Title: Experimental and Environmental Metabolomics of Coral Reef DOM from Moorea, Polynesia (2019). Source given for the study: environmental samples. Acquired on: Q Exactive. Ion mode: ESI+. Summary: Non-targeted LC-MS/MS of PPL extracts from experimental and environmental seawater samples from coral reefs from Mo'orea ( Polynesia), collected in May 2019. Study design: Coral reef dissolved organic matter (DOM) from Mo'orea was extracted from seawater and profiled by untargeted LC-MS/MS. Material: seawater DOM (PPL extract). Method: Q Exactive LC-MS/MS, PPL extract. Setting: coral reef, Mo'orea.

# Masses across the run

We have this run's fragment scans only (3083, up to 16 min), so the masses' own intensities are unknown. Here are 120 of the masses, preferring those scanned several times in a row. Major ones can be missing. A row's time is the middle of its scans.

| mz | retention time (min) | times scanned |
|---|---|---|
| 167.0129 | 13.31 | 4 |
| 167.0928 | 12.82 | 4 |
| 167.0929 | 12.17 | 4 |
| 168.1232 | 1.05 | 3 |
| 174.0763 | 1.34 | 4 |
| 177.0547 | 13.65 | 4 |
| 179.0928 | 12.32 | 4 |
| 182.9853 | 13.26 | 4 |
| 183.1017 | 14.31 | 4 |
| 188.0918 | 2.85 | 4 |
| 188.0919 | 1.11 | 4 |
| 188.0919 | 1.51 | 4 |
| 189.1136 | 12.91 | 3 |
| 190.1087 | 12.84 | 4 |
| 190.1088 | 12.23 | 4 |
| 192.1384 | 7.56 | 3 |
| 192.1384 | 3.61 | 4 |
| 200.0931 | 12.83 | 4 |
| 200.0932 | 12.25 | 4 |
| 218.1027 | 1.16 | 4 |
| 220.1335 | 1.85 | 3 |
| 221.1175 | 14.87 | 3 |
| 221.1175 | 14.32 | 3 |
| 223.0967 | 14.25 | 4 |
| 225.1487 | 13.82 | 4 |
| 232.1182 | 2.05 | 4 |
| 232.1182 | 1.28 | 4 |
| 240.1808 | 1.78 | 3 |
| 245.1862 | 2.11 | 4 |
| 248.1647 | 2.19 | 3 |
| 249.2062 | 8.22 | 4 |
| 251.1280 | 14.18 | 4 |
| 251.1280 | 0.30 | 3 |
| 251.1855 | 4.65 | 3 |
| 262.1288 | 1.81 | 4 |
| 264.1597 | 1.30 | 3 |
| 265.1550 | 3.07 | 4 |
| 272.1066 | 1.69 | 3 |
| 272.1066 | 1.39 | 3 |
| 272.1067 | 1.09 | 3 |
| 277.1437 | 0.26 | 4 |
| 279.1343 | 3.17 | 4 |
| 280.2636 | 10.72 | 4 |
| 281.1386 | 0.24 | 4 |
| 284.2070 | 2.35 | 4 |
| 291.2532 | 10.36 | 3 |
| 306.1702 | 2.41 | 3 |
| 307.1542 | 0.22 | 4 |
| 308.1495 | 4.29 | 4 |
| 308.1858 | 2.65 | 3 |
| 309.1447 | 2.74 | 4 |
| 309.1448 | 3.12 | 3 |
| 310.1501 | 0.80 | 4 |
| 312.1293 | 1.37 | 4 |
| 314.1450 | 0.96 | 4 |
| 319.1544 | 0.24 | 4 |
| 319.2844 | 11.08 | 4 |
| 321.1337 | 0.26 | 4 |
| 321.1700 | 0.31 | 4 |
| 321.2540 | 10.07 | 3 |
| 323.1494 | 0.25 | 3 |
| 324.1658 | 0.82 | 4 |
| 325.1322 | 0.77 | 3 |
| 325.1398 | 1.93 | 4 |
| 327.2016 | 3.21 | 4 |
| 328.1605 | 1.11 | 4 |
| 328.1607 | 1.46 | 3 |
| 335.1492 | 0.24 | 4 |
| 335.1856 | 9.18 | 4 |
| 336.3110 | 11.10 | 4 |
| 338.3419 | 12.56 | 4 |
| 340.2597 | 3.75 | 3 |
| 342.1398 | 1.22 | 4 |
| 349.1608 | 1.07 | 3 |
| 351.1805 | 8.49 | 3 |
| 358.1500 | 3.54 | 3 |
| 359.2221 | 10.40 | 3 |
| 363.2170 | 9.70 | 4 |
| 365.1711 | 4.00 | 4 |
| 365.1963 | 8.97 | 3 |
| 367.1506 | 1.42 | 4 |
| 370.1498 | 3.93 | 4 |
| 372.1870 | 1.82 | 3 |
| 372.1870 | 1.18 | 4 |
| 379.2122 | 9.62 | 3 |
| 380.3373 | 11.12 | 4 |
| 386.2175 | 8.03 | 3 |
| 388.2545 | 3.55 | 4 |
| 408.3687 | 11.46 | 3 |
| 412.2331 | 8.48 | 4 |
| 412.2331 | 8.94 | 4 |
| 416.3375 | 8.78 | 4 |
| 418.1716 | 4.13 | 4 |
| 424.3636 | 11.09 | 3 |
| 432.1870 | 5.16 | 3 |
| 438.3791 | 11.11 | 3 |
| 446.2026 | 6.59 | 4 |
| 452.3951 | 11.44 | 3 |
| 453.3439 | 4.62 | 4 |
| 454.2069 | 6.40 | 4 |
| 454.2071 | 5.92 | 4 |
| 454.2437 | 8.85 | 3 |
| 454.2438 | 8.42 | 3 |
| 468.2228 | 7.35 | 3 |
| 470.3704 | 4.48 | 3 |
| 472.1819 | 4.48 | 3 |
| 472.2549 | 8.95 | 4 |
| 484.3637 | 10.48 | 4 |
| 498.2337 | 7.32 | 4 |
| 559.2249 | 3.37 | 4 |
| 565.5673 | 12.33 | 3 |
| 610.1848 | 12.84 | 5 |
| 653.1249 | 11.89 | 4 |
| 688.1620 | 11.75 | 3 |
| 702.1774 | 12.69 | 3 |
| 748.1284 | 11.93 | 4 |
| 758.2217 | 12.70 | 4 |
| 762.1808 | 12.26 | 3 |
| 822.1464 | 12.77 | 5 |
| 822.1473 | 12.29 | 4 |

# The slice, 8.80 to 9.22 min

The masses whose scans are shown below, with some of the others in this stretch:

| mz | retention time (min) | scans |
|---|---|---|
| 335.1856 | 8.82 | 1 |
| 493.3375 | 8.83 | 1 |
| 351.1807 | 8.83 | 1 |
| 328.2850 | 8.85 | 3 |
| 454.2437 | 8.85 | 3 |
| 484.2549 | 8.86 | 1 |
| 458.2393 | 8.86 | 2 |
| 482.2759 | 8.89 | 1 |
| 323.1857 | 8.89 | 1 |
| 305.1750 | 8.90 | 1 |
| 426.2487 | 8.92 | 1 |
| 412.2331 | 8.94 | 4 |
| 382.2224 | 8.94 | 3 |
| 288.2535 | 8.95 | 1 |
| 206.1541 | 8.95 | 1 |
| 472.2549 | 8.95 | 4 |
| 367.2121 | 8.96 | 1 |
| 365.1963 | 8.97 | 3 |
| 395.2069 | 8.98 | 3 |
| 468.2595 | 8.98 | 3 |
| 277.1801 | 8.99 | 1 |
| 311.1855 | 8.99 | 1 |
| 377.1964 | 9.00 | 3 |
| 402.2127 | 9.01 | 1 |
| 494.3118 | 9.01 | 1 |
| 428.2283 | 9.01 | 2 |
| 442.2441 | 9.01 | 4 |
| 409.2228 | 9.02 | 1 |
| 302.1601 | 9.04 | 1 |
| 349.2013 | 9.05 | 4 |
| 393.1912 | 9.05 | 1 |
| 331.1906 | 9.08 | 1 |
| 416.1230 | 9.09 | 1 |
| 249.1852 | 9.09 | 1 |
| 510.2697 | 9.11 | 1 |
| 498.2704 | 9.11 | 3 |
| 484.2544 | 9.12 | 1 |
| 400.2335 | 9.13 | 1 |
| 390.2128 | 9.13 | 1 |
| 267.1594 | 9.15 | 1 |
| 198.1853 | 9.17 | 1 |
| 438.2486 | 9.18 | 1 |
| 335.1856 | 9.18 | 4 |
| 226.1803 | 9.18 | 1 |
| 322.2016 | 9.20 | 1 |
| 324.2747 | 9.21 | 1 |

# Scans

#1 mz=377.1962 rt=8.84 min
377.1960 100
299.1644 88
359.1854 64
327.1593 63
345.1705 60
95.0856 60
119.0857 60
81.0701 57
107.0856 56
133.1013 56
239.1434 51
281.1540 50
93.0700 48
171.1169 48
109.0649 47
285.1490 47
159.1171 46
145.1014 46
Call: The ion is C21H29O6+.
Peaks:
81.0701 C6H9+
93.0700 C7H9+
95.0856 C7H11+
107.0856 C8H11+
109.0649 C7H9O+
119.0857 C9H11+
133.1013 C10H13+
145.1014 C11H13+
159.1171 C12H15+
171.1169 C13H15+
239.1434 C17H19O+
281.1540 C19H21O2+
285.1490 C18H21O3+ loss of C3H8O3
299.1644 C19H23O3+ loss of C2H6O3
327.1593 C20H23O4+
345.1705 C20H25O5+ loss of CH4O
359.1854 C21H27O5+ loss of H2O
377.1960 C21H29O6+ precursor

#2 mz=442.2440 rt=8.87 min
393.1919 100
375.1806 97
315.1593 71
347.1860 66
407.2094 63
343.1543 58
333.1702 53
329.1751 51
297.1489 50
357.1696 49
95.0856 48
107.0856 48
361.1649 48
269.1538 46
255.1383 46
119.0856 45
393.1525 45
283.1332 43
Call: Likely formula C22H32O8 ([M+NH4]+, ion C22H36NO8+).
Peaks:
95.0856 C7H11+
107.0856 C8H11+
119.0856 C9H11+
297.1489 C19H21O3+
315.1593 C19H23O4+
329.1751 C20H25O4+
333.1702 C19H25O5+
343.1543 C20H23O5+
347.1860 C20H27O5+
357.1696 C21H25O5+
361.1649 C20H25O6+
375.1806 C21H27O6+
393.1919 C21H29O7+

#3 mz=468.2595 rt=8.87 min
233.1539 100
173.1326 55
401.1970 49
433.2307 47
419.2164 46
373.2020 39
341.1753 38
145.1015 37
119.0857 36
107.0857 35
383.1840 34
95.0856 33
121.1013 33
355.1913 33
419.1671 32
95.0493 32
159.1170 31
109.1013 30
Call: Likely formula C24H34O8 ([M+NH4]+, ion C24H38NO8+).
Peaks:
95.0493 C6H7O+
95.0856 C7H11+
107.0857 C8H11+
109.1013 C8H13+
119.0857 C9H11+
121.1013 C9H13+
145.1015 C11H13+
159.1170 C12H15+
173.1326 C13H17+
233.1539 C15H21O2+
341.1753 C21H25O4+
355.1913 C22H27O4+
373.2020 C22H29O5+
401.1970 C23H29O6+

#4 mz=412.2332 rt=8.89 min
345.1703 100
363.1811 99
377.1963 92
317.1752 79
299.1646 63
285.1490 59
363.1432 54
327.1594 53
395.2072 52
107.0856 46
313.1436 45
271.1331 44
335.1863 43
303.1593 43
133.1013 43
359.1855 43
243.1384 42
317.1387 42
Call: Likely formula C21H30O7 ([M+NH4]+, ion C21H34NO7+).
Peaks:
107.0856 C8H11+
133.1013 C10H13+
285.1490 C18H21O3+
299.1646 C19H23O3+
303.1593 C18H23O4+
313.1436 C19H21O4+
317.1387 C18H21O5+
317.1752 C19H25O4+
327.1594 C20H23O4+
335.1863 C19H27O5+ loss of C2H7NO2
345.1703 C20H25O5+
359.1855 C21H27O5+ loss of 2 H2O + NH3
363.1811 C20H27O6+
377.1963 C21H29O6+ loss of H2O + NH3
395.2072 C21H31O7+ loss of NH3

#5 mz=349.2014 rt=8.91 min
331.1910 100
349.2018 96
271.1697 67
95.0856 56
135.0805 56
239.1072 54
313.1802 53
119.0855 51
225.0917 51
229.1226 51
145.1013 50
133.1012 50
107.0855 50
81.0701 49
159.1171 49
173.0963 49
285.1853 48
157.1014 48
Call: The ion is C20H29O5+.
Peaks:
81.0701 C6H9+
95.0856 C7H11+
107.0855 C8H11+
119.0855 C9H11+
133.1012 C10H13+
135.0805 C9H11O+
145.1013 C11H13+
157.1014 C12H13+
159.1171 C12H15+
173.0963 C12H13O+
229.1226 C15H17O2+
271.1697 C18H23O2+ loss of C2H6O3
285.1853 C19H25O2+ loss of CH2O2 + H2O
313.1802 C20H25O3+ loss of 2 H2O
331.1910 C20H27O4+ loss of H2O
349.2018 C20H29O5+ precursor

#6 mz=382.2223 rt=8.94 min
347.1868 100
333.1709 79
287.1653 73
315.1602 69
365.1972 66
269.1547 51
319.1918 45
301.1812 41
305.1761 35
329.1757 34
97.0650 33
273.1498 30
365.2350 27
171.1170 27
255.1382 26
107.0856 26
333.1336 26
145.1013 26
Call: Likely formula C20H28O6 ([M+NH4]+, ion C20H32NO6+).
Peaks:
97.0650 C6H9O+
107.0856 C8H11+
145.1013 C11H13+
171.1170 C13H15+
255.1382 C17H19O2+
269.1547 C18H21O2+
273.1498 C17H21O3+
287.1653 C18H23O3+
301.1812 C19H25O3+
305.1761 C18H25O4+ loss of C2H7NO2
315.1602 C19H23O4+
329.1757 C20H25O4+ loss of 2 H2O + NH3
333.1709 C19H25O5+
347.1868 C20H27O5+ loss of H2O + NH3
365.1972 C20H29O6+ loss of NH3

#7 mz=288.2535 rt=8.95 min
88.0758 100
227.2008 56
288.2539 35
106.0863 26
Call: C16H33NO3, seen as [M+H]+. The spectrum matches Lauryl diethanolamide, C(CCCC)CCCCCCC(=O)N(CCO)CCO (MSI level 2). The spectrum does not place double bonds or branches.
Peaks:
88.0758 C4H10NO+
106.0863 C4H12NO2+
227.2008 C14H27O2+ loss of C2H7NO
288.2539 C16H34NO3+ precursor

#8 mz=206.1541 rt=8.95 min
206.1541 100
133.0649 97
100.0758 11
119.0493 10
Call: Likely formula C13H19NO ([M+H]+, ion C13H20NO+).
Peaks:
100.0758 C5H10NO+
119.0493 C8H7O+ loss of C5H13N
133.0649 C9H9O+ loss of C4H11N
206.1541 C13H20NO+ precursor

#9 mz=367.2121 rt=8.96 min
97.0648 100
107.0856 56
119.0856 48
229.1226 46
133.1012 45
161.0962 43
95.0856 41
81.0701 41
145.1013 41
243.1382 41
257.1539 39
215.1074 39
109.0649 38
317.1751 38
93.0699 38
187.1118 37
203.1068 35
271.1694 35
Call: The ion is C20H31O6+.
Peaks:
81.0701 C6H9+
93.0699 C7H9+
95.0856 C7H11+
97.0648 C6H9O+
107.0856 C8H11+
109.0649 C7H9O+
119.0856 C9H11+
133.1012 C10H13+
145.1013 C11H13+
161.0962 C11H13O+
187.1118 C13H15O+
203.1068 C13H15O2+
257.1539 C17H21O2+
271.1694 C18H23O2+
317.1751 C19H25O4+

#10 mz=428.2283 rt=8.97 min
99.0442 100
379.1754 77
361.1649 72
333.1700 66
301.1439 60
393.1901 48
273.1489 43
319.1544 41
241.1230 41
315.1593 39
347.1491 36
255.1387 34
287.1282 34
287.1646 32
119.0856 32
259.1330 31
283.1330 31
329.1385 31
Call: Likely formula C21H30O8 ([M+NH4]+, ion C21H34NO8+).
Peaks:
99.0442 C5H7O2+
119.0856 C9H11+
283.1330 C18H19O3+
287.1646 C18H23O3+
301.1439 C18H21O4+
315.1593 C19H23O4+
319.1544 C18H23O5+
329.1385 C19H21O5+
333.1700 C19H25O5+
347.1491 C19H23O6+
361.1649 C20H25O6+
379.1754 C20H27O7+
393.1901 C21H29O7+ loss of H2O + NH3

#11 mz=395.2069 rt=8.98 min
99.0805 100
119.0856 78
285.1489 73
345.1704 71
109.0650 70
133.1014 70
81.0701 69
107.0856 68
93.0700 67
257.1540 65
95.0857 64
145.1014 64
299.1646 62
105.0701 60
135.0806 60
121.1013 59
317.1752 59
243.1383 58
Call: Comes out with scan 4, and together they fit one molecule, C21H30O7, as [M+NH4]+ there and [M+H]+ here. That would make the ion C21H31O7+.
Peaks:
81.0701 C6H9+
93.0700 C7H9+
95.0857 C7H11+
99.0805 C6H11O+
105.0701 C8H9+
107.0856 C8H11+
109.0650 C7H9O+
119.0856 C9H11+
121.1013 C9H13+
133.1014 C10H13+
135.0806 C9H11O+
145.1014 C11H13+
243.1383 C16H19O2+
257.1540 C17H21O2+
285.1489 C18H21O3+
299.1646 C19H23O3+
317.1752 C19H25O4+ loss of C2H6O3
345.1704 C20H25O5+

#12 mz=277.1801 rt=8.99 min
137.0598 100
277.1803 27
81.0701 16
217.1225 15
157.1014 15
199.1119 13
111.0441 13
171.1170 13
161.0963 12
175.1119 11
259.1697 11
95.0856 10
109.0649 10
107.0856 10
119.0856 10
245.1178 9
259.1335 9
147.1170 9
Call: The ion is C17H25O3+.
Peaks:
81.0701 C6H9+
95.0856 C7H11+
107.0856 C8H11+
109.0649 C7H9O+
111.0441 C6H7O2+
119.0856 C9H11+
137.0598 C8H9O2+
147.1170 C11H15+
157.1014 C12H13+
161.0963 C11H13O+
171.1170 C13H15+
175.1119 C12H15O+
199.1119 C14H15O+
217.1225 C14H17O2+ loss of C3H8O
259.1697 C17H23O2+ loss of H2O
277.1803 C17H25O3+ precursor

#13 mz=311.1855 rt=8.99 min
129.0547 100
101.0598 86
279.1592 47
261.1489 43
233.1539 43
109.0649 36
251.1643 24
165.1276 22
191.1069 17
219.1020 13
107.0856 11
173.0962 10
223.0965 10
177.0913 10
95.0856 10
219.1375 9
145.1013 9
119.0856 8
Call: The ion is C17H27O5+.
Peaks:
95.0856 C7H11+
101.0598 C5H9O2+
107.0856 C8H11+
109.0649 C7H9O+
119.0856 C9H11+
129.0547 C6H9O3+
145.1013 C11H13+
165.1276 C11H17O+
177.0913 C11H13O2+
191.1069 C12H15O2+
219.1375 C14H19O2+ loss of C3H8O3
223.0965 C12H15O4+ loss of C5H12O
233.1539 C15H21O2+ loss of C2H6O3
251.1643 C15H23O3+ loss of C2H4O2
261.1489 C16H21O3+
279.1592 C16H23O4+ loss of CH4O

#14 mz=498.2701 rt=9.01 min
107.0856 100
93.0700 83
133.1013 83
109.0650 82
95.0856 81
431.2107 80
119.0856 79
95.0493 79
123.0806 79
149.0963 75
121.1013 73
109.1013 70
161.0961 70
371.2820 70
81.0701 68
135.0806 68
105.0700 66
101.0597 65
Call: The ion is C25H40NO9+.
Peaks:
81.0701 C6H9+
93.0700 C7H9+
95.0493 C6H7O+
95.0856 C7H11+
101.0597 C5H9O2+
105.0700 C8H9+
107.0856 C8H11+
109.0650 C7H9O+
109.1013 C8H13+
119.0856 C9H11+
121.1013 C9H13+
123.0806 C8H11O+
133.1013 C10H13+
135.0806 C9H11O+
149.0963 C10H13O+
161.0961 C11H13O+

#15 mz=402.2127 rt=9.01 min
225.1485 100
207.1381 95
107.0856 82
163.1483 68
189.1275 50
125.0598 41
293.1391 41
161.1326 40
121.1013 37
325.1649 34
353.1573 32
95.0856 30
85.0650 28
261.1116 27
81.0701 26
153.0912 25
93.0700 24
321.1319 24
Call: Likely formula C19H28O8 ([M+NH4]+, ion C19H32NO8+).
Peaks:
81.0701 C6H9+
85.0650 C5H9O+
93.0700 C7H9+
95.0856 C7H11+
107.0856 C8H11+
121.1013 C9H13+
125.0598 C7H9O2+
153.0912 C9H13O2+
161.1326 C12H17+
163.1483 C12H19+
189.1275 C13H17O+
207.1381 C13H19O2+
225.1485 C13H21O3+
293.1391 C16H21O5+
325.1649 C17H25O6+ loss of C2H7NO2

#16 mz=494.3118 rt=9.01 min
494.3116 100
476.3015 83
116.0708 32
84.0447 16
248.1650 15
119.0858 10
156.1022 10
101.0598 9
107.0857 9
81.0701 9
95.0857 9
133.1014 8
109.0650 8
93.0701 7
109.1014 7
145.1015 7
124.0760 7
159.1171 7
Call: The ion is C27H44NO7+.
Peaks:
81.0701 C6H9+
84.0447 C4H6NO+
93.0701 C7H9+
95.0857 C7H11+
101.0598 C5H9O2+
107.0857 C8H11+
109.0650 C7H9O+
109.1014 C8H13+
116.0708 C5H10NO2+
119.0858 C9H11+
124.0760 C7H10NO+
133.1014 C10H13+
145.1015 C11H13+
156.1022 C8H14NO2+
159.1171 C12H15+
248.1650 C15H22NO2+
476.3015 C27H42NO6+ loss of H2O
494.3116 C27H44NO7+ precursor

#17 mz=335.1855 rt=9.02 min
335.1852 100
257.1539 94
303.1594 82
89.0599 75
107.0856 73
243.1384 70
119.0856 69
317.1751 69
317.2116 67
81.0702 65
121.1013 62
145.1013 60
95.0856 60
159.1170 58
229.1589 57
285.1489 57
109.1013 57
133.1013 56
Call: The ion is C19H27O5+.
Peaks:
81.0702 C6H9+
95.0856 C7H11+
107.0856 C8H11+
109.1013 C8H13+
119.0856 C9H11+
121.1013 C9H13+
133.1013 C10H13+
145.1013 C11H13+
159.1170 C12H15+
229.1589 C16H21O+
243.1384 C16H19O2+ loss of C3H8O3
257.1539 C17H21O2+ loss of C2H6O3
285.1489 C18H21O3+
303.1594 C18H23O4+ loss of CH4O
317.1751 C19H25O4+ loss of H2O
335.1852 C19H27O5+ precursor

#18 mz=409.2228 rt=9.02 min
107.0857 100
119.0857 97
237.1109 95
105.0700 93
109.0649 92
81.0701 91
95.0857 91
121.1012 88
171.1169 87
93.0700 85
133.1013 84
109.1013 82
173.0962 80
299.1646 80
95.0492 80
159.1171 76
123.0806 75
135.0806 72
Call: Likely formula C22H32O7 ([M+H]+, ion C22H33O7+).
Peaks:
81.0701 C6H9+
93.0700 C7H9+
95.0492 C6H7O+
95.0857 C7H11+
105.0700 C8H9+
107.0857 C8H11+
109.0649 C7H9O+
109.1013 C8H13+
119.0857 C9H11+
121.1012 C9H13+
123.0806 C8H11O+
133.1013 C10H13+
135.0806 C9H11O+
159.1171 C12H15+
171.1169 C13H15+
173.0962 C12H13O+
299.1646 C19H23O3+
Chance of each structure for C22H32O7 [M+H]+:
CC(=O)OC1C(O)C2C(C)C3=CC(=O)OC3(O)CC2C2(C)CCCC(C)(CO)C12 0.21
none of these 0.79

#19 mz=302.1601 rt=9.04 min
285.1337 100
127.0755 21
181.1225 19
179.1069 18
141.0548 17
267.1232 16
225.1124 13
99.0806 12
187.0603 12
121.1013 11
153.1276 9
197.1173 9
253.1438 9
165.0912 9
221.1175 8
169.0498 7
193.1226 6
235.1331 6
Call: Likely formula C14H20O6 ([M+NH4]+, ion C14H24NO6+).
Peaks:
99.0806 C6H11O+
121.1013 C9H13+
127.0755 C7H11O2+
141.0548 C7H9O3+
153.1276 C10H17O+
165.0912 C10H13O2+
169.0498 C8H9O4+
179.1069 C11H15O2+
181.1225 C11H17O2+
187.0603 C8H11O5+
193.1226 C12H17O2+
197.1173 C11H17O3+
221.1175 C13H17O3+
225.1124 C12H17O4+ loss of C2H7NO2
267.1232 C14H19O5+ loss of H2O + NH3
285.1337 C14H21O6+ loss of NH3

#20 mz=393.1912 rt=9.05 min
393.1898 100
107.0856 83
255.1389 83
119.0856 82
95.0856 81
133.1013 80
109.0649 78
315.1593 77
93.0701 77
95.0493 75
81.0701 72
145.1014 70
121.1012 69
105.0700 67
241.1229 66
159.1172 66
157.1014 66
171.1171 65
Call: The ion is C21H29O7+.
Peaks:
81.0701 C6H9+
93.0701 C7H9+
95.0493 C6H7O+
95.0856 C7H11+
105.0700 C8H9+
107.0856 C8H11+
109.0649 C7H9O+
119.0856 C9H11+
121.1012 C9H13+
133.1013 C10H13+
145.1014 C11H13+
157.1014 C12H13+
159.1172 C12H15+
171.1171 C13H15+
241.1229 C16H17O2+
255.1389 C17H19O2+
315.1593 C19H23O4+ loss of C2H6O3
393.1898 C21H29O7+ precursor

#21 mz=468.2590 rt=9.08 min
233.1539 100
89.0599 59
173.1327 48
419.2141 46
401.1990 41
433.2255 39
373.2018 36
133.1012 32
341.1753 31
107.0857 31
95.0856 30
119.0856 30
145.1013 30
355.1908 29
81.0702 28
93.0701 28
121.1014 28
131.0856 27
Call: Likely formula C24H34O8 ([M+NH4]+, ion C24H38NO8+).
Peaks:
81.0702 C6H9+
89.0599 C4H9O2+
93.0701 C7H9+
95.0856 C7H11+
107.0857 C8H11+
119.0856 C9H11+
121.1014 C9H13+
131.0856 C10H11+
133.1012 C10H13+
145.1013 C11H13+
173.1327 C13H17+
233.1539 C15H21O2+
341.1753 C21H25O4+
355.1908 C22H27O4+
373.2018 C22H29O5+

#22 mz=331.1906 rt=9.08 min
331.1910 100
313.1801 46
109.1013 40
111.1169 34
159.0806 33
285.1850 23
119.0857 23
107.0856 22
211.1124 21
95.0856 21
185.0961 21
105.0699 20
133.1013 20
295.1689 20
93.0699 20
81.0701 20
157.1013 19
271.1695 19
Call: The ion is C20H27O4+.
Peaks:
81.0701 C6H9+
93.0699 C7H9+
95.0856 C7H11+
105.0699 C8H9+
107.0856 C8H11+
109.1013 C8H13+
111.1169 C8H15+
119.0857 C9H11+
133.1013 C10H13+
157.1013 C12H13+
159.0806 C11H11O+
185.0961 C13H13O+
211.1124 C15H15O+
271.1695 C18H23O2+ loss of C2H4O2
285.1850 C19H25O2+ loss of CH2O2
295.1689 C20H23O2+ loss of 2 H2O
313.1801 C20H25O3+ loss of H2O
331.1910 C20H27O4+ precursor

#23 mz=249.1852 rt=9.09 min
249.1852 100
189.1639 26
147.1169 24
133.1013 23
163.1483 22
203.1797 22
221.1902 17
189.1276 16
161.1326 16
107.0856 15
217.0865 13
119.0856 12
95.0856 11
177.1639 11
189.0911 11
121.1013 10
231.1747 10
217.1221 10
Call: The ion is C16H25O2+.
Peaks:
95.0856 C7H11+
107.0856 C8H11+
119.0856 C9H11+
121.1013 C9H13+
133.1013 C10H13+
147.1169 C11H15+
161.1326 C12H17+ loss of C4H8O2
163.1483 C12H19+ loss of C4H6O2
177.1639 C13H21+ loss of C3H4O2
189.1276 C13H17O+ loss of C3H8O
189.1639 C14H21+ loss of C2H4O2
203.1797 C15H23+ loss of CH2O2
221.1902 C15H25O+ loss of CO
231.1747 C16H23O+ loss of H2O
249.1852 C16H25O2+ precursor

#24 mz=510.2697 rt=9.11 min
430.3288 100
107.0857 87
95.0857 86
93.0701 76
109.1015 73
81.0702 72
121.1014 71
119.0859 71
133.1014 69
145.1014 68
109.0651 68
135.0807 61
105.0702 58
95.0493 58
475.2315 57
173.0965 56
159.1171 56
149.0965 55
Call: Likely formula C26H36O9 ([M+NH4]+, ion C26H40NO9+).
Peaks:
81.0702 C6H9+
93.0701 C7H9+
95.0493 C6H7O+
95.0857 C7H11+
105.0702 C8H9+
107.0857 C8H11+
109.0651 C7H9O+
109.1015 C8H13+
119.0859 C9H11+
121.1014 C9H13+
133.1014 C10H13+
135.0807 C9H11O+
145.1014 C11H13+
149.0965 C10H13O+
159.1171 C12H15+
173.0965 C12H13O+

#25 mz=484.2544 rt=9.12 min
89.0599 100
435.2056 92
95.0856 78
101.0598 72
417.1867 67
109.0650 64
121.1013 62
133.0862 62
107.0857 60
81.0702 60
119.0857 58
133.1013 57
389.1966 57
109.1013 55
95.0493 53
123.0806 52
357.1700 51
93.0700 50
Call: Likely formula C24H34O9 ([M+NH4]+, ion C24H38NO9+).
Peaks:
81.0702 C6H9+
89.0599 C4H9O2+
93.0700 C7H9+
95.0493 C6H7O+
95.0856 C7H11+
101.0598 C5H9O2+
107.0857 C8H11+
109.0650 C7H9O+
109.1013 C8H13+
119.0857 C9H11+
121.1013 C9H13+
123.0806 C8H11O+
133.0862 C6H13O3+
133.1013 C10H13+
357.1700 C21H25O5+
389.1966 C22H29O6+

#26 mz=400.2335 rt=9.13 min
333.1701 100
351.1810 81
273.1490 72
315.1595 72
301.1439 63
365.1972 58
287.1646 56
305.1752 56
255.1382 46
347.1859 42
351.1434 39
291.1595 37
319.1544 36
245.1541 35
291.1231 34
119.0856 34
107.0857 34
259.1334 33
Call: Likely formula C20H30O7 ([M+NH4]+, ion C20H34NO7+).
Peaks:
107.0857 C8H11+
119.0856 C9H11+
255.1382 C17H19O2+
273.1490 C17H21O3+
287.1646 C18H23O3+
291.1595 C17H23O4+
301.1439 C18H21O4+
305.1752 C18H25O4+
315.1595 C19H23O4+
319.1544 C18H23O5+
333.1701 C19H25O5+
347.1859 C20H27O5+ loss of 2 H2O + NH3
351.1810 C19H27O6+
365.1972 C20H29O6+ loss of H2O + NH3

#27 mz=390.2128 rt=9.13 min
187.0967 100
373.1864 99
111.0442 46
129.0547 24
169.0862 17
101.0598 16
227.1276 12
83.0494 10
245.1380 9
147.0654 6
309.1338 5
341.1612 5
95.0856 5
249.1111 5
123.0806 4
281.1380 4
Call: The ion is C18H32NO8+.
Peaks:
83.0494 C5H7O+
95.0856 C7H11+
101.0598 C5H9O2+
111.0442 C6H7O2+
123.0806 C8H11O+
129.0547 C6H9O3+
147.0654 C6H11O4+
169.0862 C9H13O3+
187.0967 C9H15O4+
227.1276 C12H19O4+
245.1380 C12H21O5+
281.1380 C15H21O5+
309.1338 C16H21O6+
373.1864 C18H29O8+ loss of NH3

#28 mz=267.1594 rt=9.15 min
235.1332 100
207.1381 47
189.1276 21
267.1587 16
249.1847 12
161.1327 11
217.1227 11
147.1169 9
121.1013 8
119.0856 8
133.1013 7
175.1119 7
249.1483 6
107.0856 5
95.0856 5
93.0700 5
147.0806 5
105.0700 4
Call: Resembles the [M+H]+ spectrum of Methyl jasmonate (CCC=CCC1C(=O)CCC1CC(=O)OC, m/z 225.1485); the precursor differs by +C2H2O. So [M+H]+ of C15H22O4. The scaffold is a hypothesis.
Peaks:
93.0700 C7H9+
95.0856 C7H11+
105.0700 C8H9+
107.0856 C8H11+
119.0856 C9H11+
121.1013 C9H13+
133.1013 C10H13+
147.0806 C10H11O+
147.1169 C11H15+
161.1327 C12H17+
175.1119 C12H15O+ loss of C3H8O3
189.1276 C13H17O+ loss of C2H6O3
207.1381 C13H19O2+ loss of C2H4O2
217.1227 C14H17O2+
235.1332 C14H19O3+ loss of CH4O
249.1483 C15H21O3+ loss of H2O
267.1587 C15H23O4+ precursor

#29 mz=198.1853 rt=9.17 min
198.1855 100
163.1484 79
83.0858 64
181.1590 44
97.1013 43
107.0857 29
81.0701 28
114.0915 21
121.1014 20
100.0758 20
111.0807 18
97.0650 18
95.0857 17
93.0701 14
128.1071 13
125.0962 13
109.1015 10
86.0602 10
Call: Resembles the [M+H-H2O]+ spectrum of 3-hydroxylauric acid (CCCCCCCCCC(O)CC(=O)O, m/z 199.1693); the precursor differs by +HN -O. Ion formula C12H24NO+. Suggests O replaced by NH (such as acid to amide).
Peaks:
81.0701 C6H9+
83.0858 C6H11+
86.0602 C4H8NO+
93.0701 C7H9+
95.0857 C7H11+
97.0650 C6H9O+
97.1013 C7H13+
100.0758 C5H10NO+ loss of C7H14
107.0857 C8H11+
109.1015 C8H13+ loss of C4H11NO
111.0807 C7H11O+ loss of C5H13N
114.0915 C6H12NO+ loss of C6H12
121.1014 C9H13+
125.0962 C8H13O+ loss of C4H11N
128.1071 C7H14NO+ loss of C5H10
163.1484 C12H19+ loss of H2O + NH3
181.1590 C12H21O+ loss of NH3
198.1855 C12H24NO+ precursor

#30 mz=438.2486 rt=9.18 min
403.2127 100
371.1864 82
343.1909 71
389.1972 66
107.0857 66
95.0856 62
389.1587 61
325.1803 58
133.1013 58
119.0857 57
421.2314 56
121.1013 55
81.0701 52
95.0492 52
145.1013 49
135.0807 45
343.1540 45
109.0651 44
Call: Likely formula C23H32O7 ([M+NH4]+, ion C23H36NO7+).
Peaks:
81.0701 C6H9+
95.0492 C6H7O+
95.0856 C7H11+
107.0857 C8H11+
109.0651 C7H9O+
119.0857 C9H11+
121.1013 C9H13+
133.1013 C10H13+
135.0807 C9H11O+
145.1013 C11H13+
325.1803 C21H25O3+
343.1540 C20H23O5+
343.1909 C21H27O4+
371.1864 C22H27O5+
389.1972 C22H29O6+
403.2127 C23H31O6+ loss of H2O + NH3

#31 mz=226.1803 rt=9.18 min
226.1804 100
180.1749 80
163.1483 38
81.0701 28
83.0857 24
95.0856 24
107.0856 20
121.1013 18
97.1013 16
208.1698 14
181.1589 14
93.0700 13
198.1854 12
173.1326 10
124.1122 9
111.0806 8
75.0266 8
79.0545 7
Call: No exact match. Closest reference: Brassylic acid, O=C(O)CCCCCCCCCCCC(=O)O ([M+H-H2O]+ 227.1642), shifted by -0.9840 (+HN -O). Ion formula C13H24NO2+. Likely change: O replaced by NH (such as acid to amide). Treat the relationship as a lead only.
Peaks:
79.0545 C6H7+
81.0701 C6H9+
83.0857 C6H11+
93.0700 C7H9+
95.0856 C7H11+
97.1013 C7H13+
107.0856 C8H11+
111.0806 C7H11O+
121.1013 C9H13+
124.1122 C8H14N+
163.1483 C12H19+ loss of CH5NO2
173.1326 C13H17+ loss of 2 H2O + NH3
180.1749 C12H22N+ loss of CH2O2
181.1589 C12H21O+ loss of CH3NO
208.1698 C13H22NO+ loss of H2O
226.1804 C13H24NO2+ precursor

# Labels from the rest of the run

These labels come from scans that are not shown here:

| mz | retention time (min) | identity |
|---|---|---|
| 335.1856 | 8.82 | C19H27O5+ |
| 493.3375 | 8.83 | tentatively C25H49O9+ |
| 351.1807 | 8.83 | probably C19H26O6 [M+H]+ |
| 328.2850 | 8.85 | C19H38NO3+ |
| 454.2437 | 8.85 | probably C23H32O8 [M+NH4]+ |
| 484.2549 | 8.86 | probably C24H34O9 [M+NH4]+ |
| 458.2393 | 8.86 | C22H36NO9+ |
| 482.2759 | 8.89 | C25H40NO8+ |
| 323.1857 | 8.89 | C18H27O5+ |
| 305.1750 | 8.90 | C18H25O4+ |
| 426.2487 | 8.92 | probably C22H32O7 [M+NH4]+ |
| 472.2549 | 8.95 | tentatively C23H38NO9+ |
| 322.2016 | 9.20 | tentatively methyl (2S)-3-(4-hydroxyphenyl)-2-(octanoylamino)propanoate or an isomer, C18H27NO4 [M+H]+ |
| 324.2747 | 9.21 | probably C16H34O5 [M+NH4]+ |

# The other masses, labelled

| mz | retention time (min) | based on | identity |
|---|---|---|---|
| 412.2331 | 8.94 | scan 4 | probably C21H30O7 [M+NH4]+ |
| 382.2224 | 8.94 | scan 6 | probably C20H28O6 [M+NH4]+ |
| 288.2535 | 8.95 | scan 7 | putatively Lauryl diethanolamide or an isomer, C16H33NO3 [M+H]+, usually a lab contaminant |
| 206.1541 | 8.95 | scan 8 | probably C13H19NO [M+H]+ |
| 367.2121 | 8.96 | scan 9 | C20H31O6+ |
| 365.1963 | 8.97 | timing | probably [M+H]+ of the molecule that gives 382.2224 (C20H28O6) |
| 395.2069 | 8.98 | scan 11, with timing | probably [M+H]+ of the molecule that gives 412.2331 (C21H30O7) |
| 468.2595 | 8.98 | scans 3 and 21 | probably C24H34O8 [M+NH4]+ |
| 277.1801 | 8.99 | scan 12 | C17H25O3+ |
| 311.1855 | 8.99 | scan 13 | C17H27O5+ |
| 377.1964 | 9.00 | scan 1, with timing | probably [M+H-H2O]+ of the molecule that gives 412.2331 (C21H30O7) |
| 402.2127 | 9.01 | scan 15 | probably C19H28O8 [M+NH4]+ |
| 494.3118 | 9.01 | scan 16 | C27H44NO7+ |
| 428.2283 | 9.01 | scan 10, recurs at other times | probably C21H30O8 [M+NH4]+ (perhaps background, or a peak's tail) |
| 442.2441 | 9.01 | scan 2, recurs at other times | probably C22H32O8 [M+NH4]+ (perhaps background, or a peak's tail) |
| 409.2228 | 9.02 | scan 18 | probably C22H32O7 [M+H]+ |
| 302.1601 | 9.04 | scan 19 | probably C14H20O6 [M+NH4]+ |
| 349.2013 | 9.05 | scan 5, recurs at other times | C20H29O5+ (perhaps background, or a peak's tail) |
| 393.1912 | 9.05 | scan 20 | C21H29O7+ |
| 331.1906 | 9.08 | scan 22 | C20H27O4+ |
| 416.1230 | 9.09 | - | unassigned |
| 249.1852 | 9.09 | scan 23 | C16H25O2+ |
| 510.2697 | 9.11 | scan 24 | probably C26H36O9 [M+NH4]+ |
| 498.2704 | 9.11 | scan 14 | C25H40NO9+ |
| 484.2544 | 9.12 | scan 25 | probably C24H34O9 [M+NH4]+ |
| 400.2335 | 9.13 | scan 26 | probably C20H30O7 [M+NH4]+ |
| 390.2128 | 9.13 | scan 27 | C18H32NO8+ |
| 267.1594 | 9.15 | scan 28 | probably C15H22O4 [M+H]+ |
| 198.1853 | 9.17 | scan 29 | C12H24NO+ |
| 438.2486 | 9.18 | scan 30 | probably C23H32O7 [M+NH4]+ |
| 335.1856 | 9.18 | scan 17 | C19H27O5+ |
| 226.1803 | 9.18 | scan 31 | C13H24NO2+ |

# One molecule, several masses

- At 8.94 min, 3 masses probably come from one molecule, C21H30O7: 412.2331 [M+NH4]+, 395.2069 [M+H]+ and 377.1964 [M+H-H2O]+.
- At 8.94 min, 2 masses probably come from one molecule, C20H28O6: 382.2224 [M+NH4]+ and 365.1963 [M+H]+.